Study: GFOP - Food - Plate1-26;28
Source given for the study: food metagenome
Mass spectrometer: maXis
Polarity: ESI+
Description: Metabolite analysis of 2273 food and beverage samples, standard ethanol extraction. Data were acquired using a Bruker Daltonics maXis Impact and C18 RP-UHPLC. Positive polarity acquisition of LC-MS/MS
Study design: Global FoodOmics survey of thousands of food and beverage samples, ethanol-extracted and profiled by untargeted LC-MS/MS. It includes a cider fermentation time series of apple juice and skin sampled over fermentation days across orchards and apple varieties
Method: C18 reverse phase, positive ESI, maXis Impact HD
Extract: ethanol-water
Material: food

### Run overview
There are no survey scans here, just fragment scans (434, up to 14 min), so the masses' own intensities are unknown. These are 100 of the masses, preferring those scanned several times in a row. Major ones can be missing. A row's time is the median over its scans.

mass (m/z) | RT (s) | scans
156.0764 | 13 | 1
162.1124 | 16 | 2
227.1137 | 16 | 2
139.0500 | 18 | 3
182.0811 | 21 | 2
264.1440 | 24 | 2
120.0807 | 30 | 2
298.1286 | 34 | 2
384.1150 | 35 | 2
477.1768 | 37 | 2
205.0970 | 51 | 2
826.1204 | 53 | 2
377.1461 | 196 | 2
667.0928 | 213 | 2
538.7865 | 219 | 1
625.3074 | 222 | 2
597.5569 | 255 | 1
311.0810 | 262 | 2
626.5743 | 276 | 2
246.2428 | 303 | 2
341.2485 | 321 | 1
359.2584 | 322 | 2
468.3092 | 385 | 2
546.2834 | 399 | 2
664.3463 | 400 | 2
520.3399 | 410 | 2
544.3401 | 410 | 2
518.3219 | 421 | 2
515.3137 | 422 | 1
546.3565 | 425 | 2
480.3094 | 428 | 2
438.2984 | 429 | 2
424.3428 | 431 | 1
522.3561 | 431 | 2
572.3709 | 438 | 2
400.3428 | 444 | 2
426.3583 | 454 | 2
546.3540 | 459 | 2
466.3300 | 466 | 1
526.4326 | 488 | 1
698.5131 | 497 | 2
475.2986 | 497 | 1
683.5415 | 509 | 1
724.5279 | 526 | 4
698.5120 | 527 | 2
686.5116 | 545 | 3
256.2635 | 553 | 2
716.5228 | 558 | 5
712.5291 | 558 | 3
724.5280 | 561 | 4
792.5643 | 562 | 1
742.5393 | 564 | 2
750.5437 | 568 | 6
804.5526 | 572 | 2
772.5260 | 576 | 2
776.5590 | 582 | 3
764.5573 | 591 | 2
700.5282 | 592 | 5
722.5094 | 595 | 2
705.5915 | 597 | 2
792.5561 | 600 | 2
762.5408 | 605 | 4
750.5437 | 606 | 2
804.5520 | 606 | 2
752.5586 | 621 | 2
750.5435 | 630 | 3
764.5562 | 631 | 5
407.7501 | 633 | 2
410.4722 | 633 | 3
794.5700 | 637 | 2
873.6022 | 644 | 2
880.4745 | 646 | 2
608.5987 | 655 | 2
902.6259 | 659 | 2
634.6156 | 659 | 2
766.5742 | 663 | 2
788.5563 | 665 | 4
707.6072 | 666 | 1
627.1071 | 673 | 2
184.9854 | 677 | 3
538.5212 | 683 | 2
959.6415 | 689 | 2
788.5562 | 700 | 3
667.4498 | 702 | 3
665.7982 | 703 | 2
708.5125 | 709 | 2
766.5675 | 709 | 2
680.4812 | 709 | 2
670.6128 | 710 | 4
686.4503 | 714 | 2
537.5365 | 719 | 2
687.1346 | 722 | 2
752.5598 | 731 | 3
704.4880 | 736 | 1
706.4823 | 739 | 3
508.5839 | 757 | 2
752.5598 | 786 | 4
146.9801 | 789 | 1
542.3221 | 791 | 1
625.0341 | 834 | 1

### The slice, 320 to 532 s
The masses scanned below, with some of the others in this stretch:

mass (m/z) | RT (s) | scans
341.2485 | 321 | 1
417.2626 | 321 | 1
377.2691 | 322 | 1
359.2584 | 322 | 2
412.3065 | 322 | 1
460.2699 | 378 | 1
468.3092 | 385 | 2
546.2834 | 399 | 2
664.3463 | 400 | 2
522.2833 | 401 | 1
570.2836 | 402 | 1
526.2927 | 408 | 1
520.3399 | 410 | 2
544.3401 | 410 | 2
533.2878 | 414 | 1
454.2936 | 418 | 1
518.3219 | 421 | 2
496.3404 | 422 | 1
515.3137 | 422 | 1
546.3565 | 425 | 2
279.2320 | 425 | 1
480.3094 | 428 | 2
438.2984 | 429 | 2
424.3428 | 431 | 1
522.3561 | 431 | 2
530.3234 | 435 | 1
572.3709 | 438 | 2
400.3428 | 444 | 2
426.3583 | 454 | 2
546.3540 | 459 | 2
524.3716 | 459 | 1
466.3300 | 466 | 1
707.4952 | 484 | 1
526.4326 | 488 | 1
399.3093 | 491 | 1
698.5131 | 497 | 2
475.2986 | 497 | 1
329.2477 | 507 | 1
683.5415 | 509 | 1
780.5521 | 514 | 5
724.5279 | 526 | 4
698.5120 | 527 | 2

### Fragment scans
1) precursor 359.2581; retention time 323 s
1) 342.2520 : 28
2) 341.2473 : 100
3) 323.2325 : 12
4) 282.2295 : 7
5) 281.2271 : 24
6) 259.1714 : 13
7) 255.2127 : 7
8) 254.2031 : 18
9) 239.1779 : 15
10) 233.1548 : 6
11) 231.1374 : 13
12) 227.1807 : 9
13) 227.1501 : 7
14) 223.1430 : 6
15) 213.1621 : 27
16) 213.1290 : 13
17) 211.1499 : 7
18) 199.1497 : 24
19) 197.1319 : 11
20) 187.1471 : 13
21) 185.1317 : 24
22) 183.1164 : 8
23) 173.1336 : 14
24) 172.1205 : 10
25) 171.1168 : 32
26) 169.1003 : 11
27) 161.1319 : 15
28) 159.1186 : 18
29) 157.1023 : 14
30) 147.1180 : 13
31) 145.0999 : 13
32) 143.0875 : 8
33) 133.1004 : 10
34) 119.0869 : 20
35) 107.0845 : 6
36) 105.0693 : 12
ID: Composition C23H35O3+; not identified further. This ion alone may not settle the call. Confidence 0.91.
Fragment ions: 341.2473 = C23H33O2+ (H2O lost); 281.2271 = C21H29+ (C2H6O3 lost); 254.2031 = C19H26+•; 231.1374 = C15H19O2+; 197.1319 = C15H17+; 187.1471 = C14H19+; 185.1317 = C14H17+; 183.1164 = C14H15+; 171.1168 = C13H15+; 169.1003 = C13H13+; 161.1319 = C12H17+; 133.1004 = C10H13+; 107.0845 = C8H11+; 105.0693 = C8H9+

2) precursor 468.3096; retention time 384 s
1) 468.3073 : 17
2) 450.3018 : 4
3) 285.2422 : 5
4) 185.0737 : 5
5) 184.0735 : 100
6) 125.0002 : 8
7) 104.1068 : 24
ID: [M+H]+ of LPC 14:0, C22H46NO7P (rule-based lipid annotation).
Fragment ions: 468.3073 = C22H47NO7P+ (precursor); 285.2422 = C17H33O3+; 125.0002 = C2H6O4P+; 104.1068 = C5H14NO+

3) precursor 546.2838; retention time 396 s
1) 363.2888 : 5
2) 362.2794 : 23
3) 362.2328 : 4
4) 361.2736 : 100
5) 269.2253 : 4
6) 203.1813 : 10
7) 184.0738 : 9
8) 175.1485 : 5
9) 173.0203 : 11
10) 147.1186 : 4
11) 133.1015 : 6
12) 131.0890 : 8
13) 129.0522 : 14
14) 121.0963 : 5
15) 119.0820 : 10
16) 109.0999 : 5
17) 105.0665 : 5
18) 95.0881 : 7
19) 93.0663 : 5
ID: Composition C26H45NO9P+; not identified further. Confidence 0.99. Likely class: Glycerophospholipids.
Fragment ions: 363.2888 = C23H39O3+; 361.2736 = C23H37O3+; 175.1485 = C13H19+; 173.0203 = C3H10O6P+; 133.1015 = C10H13+

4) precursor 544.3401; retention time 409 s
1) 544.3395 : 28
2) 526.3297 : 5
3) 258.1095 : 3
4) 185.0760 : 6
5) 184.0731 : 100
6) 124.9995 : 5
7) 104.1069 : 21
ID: [M+H]+ of LPC 20:4, C28H50NO7P (rule-based lipid annotation).
Fragment ions: 544.3395 = C28H51NO7P+ (precursor); 526.3297 = C28H49NO6P+ (H2O lost); 124.9995 = C2H6O4P+; 104.1069 = C5H14NO+

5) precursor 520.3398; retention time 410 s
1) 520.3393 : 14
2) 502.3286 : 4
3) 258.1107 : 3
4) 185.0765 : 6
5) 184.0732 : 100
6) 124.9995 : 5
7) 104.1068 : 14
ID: LPC 18:2, C26H50NO7P, [M+H]+; lysophosphatidylcholine by its class-specific fragments.
Fragment ions: 520.3393 = C26H51NO7P+ (precursor); 124.9995 = C2H6O4P+; 104.1068 = C5H14NO+

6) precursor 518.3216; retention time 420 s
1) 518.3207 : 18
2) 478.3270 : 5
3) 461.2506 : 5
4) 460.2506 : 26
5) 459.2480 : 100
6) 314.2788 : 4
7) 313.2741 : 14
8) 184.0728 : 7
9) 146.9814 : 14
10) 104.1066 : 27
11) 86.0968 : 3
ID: Tentative: LPC 16:0 (C24H50NO7P, [M+Na]+). Class: lysophosphatidylcholine.
Fragment ions: 518.3207 = C24H50NNaO7P+ (precursor); 459.2480 = C21H41NaO7P+ (C3H9N lost); 313.2741 = C19H37O3+; 146.9814 = C2H5NaO4P+; 104.1066 = C5H14NO+; 86.0968 = C5H12N+

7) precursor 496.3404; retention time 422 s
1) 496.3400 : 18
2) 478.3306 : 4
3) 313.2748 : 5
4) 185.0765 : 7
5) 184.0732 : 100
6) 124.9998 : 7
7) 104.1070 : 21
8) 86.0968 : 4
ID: Appears at about the same time as scan 6, and the two masses fit one molecule, C24H50NO7P, as [M+Na]+ there and [M+H]+ here. [M+H]+ of LPC 16:0, C24H50NO7P (rule-based lipid annotation).
Fragment ions: 496.3400 = C24H51NO7P+ (precursor); 478.3306 = C24H49NO6P+ (H2O lost); 313.2748 = C19H37O3+; 124.9998 = C2H6O4P+; 104.1070 = C5H14NO+

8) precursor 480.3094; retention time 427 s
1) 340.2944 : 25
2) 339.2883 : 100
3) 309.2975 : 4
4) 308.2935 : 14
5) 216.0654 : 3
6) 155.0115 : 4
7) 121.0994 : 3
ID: Level 3: LPE 18:1 | C23H46NO7P | [M+H]+. Double-bond position and branching are not determined.
Fragment ions: 339.2883 = C21H39O3+; 308.2935 = C20H38NO+

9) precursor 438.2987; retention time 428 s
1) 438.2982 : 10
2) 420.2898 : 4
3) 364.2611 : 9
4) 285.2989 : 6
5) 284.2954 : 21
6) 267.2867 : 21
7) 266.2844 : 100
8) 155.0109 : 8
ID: [M+H]+ of LPE O-16:1, C21H44NO6P; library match, given at the level the spectrum supports. Class: ether lysophosphatidylethanolamine.
Fragment ions: 438.2982 = C21H45NO6P+ (precursor); 364.2611 = C18H39NO4P+ (C3H6O2 lost); 284.2954 = C18H38NO+; 266.2844 = C18H36N+; 155.0109 = C3H8O5P+

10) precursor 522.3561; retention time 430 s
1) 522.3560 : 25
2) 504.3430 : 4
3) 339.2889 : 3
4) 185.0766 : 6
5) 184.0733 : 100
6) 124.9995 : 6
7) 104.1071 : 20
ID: LPC 18:1, C26H52NO7P, [M+H]+; lysophosphatidylcholine by its class-specific fragments.
Fragment ions: 522.3560 = C26H53NO7P+ (precursor); 504.3430 = C26H51NO6P+ (H2O lost); 124.9995 = C2H6O4P+; 104.1071 = C5H14NO+

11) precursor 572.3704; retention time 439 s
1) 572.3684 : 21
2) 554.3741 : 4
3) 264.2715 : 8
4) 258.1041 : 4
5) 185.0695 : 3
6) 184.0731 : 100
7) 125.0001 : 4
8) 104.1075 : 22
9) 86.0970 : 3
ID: Lipid: LPC 22:4 (C30H54NO7P, [M+H]+). The chain is known only by its carbons and double bonds.
Fragment ions: 572.3684 = C30H55NO7P+ (precursor); 104.1075 = C5H14NO+

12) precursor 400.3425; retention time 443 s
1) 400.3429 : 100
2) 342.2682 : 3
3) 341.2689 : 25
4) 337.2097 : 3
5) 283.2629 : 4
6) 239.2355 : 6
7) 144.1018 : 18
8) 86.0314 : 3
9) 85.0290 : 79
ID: Composition C23H46NO4+; not identified further. Confidence 1.00. Likely class: Fatty Acyls.
Fragment ions: 400.3429 = C23H46NO4+ (precursor); 341.2689 = C20H37O4+ (C3H9N lost); 283.2629 = C18H35O2+; 144.1018 = C7H14NO2+; 85.0290 = C4H5O2+

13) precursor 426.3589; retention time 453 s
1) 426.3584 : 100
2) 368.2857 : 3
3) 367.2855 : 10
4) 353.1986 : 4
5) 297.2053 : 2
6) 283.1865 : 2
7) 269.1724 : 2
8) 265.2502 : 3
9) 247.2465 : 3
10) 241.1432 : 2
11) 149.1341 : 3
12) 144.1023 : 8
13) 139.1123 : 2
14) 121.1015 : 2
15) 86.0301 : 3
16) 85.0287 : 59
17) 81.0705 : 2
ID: Lipid: CAR 18:1 (C25H47NO4, [M+H]+). Double-bond position and branching are not determined.
Fragment ions: 426.3584 = C25H48NO4+ (precursor); 367.2855 = C22H39O4+ (C3H9N lost); 144.1023 = C7H14NO2+; 85.0287 = C4H5O2+

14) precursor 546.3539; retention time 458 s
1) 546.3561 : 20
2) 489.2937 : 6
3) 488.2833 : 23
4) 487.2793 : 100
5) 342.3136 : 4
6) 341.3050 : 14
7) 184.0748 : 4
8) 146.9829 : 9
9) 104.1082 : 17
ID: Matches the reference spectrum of LPC 18:0: C26H54NO7P, ion [M+Na]+. Class: lysophosphatidylcholine.
Fragment ions: 546.3561 = C26H54NNaO7P+ (precursor); 487.2793 = C23H45NaO7P+ (C3H9N lost); 341.3050 = C21H41O3+

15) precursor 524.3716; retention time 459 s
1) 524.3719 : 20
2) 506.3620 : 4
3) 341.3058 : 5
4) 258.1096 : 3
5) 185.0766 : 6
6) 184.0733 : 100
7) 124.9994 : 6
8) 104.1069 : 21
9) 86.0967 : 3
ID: Elutes with scan 14, and the two masses fit one molecule, C26H54NO7P, as [M+Na]+ there and [M+H]+ here. Lipid: LPC 18:0 (C26H54NO7P, [M+H]+). Branching and the place of the chain on the backbone are not determined.
Fragment ions: 524.3719 = C26H55NO7P+ (precursor); 506.3620 = C26H53NO6P+ (H2O lost); 341.3058 = C21H41O3+; 124.9994 = C2H6O4P+; 104.1069 = C5H14NO+

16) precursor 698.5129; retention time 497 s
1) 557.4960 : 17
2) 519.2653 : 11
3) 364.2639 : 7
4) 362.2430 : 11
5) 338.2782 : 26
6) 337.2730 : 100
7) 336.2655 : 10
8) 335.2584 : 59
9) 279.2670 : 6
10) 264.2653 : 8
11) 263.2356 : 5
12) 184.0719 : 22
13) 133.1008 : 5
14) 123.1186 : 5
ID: Composition C39H73NO7P+; not identified further. Confidence 0.97. Likely class: Glycerophospholipids.
Fragment ions: 364.2639 = C25H34NO+; 337.2730 = C21H37O3+; 336.2655 = C17H39NO3P+; 335.2584 = C21H35O3+; 279.2670 = C19H35O+; 263.2356 = C18H31O+; 133.1008 = C10H13+

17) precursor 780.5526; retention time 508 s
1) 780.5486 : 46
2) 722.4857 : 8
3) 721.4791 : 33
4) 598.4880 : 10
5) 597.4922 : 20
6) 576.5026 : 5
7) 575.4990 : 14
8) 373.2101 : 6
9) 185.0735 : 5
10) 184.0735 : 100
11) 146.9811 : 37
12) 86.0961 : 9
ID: Composition C42H80NNaO8P+; not identified further. Confidence 0.99. Likely class: Glycerophospholipids.
Fragment ions: 780.5486 = C42H80NNaO8P+ (precursor); 721.4791 = C39H71NaO8P+ (C3H9N lost); 575.4990 = C35H68NaO4+; 373.2101 = C17H35NaO5P+; 146.9811 = C2H5NaO4P+; 86.0961 = C5H12N+

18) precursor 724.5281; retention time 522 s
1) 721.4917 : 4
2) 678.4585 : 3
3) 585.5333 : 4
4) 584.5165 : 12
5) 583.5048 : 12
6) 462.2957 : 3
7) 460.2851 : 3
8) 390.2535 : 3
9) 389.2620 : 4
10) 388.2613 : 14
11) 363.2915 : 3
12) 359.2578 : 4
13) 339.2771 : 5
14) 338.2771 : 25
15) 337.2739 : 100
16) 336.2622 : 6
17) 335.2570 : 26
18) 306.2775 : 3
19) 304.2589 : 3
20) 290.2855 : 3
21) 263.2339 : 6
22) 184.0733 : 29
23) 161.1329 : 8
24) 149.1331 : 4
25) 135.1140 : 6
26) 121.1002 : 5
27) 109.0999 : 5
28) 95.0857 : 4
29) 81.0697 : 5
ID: Composition C41H75NO7P+; not identified further. Confidence 0.98. Likely class: Glycerophospholipids.
Fragment ions: 584.5165 = C35H71NO3P+; 337.2739 = C21H37O3+; 335.2570 = C21H35O3+; 161.1329 = C12H17+; 149.1331 = C11H17+; 121.1002 = C9H13+; 95.0857 = C7H11+; 81.0697 = C6H9+

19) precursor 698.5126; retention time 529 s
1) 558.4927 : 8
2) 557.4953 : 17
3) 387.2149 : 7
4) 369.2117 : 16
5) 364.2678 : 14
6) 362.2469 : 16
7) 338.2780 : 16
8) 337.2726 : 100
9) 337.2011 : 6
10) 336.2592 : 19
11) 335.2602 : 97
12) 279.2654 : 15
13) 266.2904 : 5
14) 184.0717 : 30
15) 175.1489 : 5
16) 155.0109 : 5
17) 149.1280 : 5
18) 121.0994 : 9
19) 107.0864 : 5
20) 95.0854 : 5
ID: Composition C39H73NO7P+; not identified further. Confidence 0.97. Likely class: Glycerophospholipids.
Fragment ions: 362.2469 = C25H32NO+; 337.2726 = C21H37O3+; 335.2602 = C24H33N+•; 175.1489 = C13H19+; 155.0109 = C3H8O5P+; 107.0864 = C8H11+; 95.0854 = C7H11+

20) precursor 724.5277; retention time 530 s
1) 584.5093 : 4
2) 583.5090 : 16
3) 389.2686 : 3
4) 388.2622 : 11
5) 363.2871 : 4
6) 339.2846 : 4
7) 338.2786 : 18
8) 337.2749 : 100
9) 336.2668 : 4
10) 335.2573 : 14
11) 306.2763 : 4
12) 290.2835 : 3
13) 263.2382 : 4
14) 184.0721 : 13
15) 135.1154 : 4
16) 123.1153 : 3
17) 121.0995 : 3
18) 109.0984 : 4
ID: Composition C41H75NO7P+; not identified further. Confidence 0.99. Likely class: Glycerophospholipids.
Fragment ions: 583.5090 = C39H67O3+; 337.2749 = C21H37O3+; 335.2573 = C21H35O3+

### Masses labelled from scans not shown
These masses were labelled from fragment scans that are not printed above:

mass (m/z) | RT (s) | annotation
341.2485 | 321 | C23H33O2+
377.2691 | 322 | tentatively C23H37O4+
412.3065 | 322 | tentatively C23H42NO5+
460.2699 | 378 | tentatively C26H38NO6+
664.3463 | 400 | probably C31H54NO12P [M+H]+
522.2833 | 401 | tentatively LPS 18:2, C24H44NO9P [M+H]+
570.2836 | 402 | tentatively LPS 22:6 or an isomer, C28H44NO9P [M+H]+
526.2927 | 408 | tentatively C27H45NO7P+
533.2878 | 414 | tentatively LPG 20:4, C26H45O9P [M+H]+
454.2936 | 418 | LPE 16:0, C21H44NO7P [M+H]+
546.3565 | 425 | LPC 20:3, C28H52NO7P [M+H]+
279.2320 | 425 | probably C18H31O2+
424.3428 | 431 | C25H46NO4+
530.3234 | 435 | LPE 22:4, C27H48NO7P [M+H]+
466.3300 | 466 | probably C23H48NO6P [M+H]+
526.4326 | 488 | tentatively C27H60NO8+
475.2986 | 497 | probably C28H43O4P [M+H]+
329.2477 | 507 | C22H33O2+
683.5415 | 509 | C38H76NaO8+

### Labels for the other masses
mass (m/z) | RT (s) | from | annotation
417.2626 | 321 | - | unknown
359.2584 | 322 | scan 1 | probably C23H35O3+
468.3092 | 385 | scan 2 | LPC 14:0, C22H46NO7P [M+H]+
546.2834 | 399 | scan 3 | C26H45NO9P+
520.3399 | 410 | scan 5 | LPC 18:2, C26H50NO7P [M+H]+
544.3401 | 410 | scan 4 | LPC 20:4, C28H50NO7P [M+H]+
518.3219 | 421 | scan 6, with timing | probably [M+Na]+ of the molecule that gives 496.3404 (LPC 16:0)
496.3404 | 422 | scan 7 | LPC 16:0, C24H50NO7P [M+H]+
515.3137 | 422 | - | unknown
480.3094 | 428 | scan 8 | LPE 18:1, C23H46NO7P [M+H]+
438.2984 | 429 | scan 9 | putatively LPE O-16:1, C21H44NO6P [M+H]+
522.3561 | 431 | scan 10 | LPC 18:1, C26H52NO7P [M+H]+
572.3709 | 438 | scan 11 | LPC 22:4, C30H54NO7P [M+H]+
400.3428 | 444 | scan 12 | C23H46NO4+
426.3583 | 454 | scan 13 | CAR 18:1, C25H47NO4 [M+H]+
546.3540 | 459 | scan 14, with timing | probably [M+Na]+ of the molecule that gives 524.3716 (LPC 18:0)
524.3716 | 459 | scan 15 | LPC 18:0, C26H54NO7P [M+H]+
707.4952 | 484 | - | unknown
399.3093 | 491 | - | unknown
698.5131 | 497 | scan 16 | C39H73NO7P+
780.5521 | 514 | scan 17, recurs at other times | C42H80NNaO8P+ (perhaps background, or a peak's tail)
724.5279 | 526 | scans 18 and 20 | C41H75NO7P+
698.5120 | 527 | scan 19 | C39H73NO7P+

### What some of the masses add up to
- At 422 s, 2 masses probably come from one molecule, LPC 16:0 (C24H50NO7P): 496.3404 [M+H]+ and 518.3219 [M+Na]+.
- At 459 s, 2 masses probably come from one molecule, LPC 18:0 (C26H54NO7P): 524.3716 [M+H]+ and 546.3540 [M+Na]+.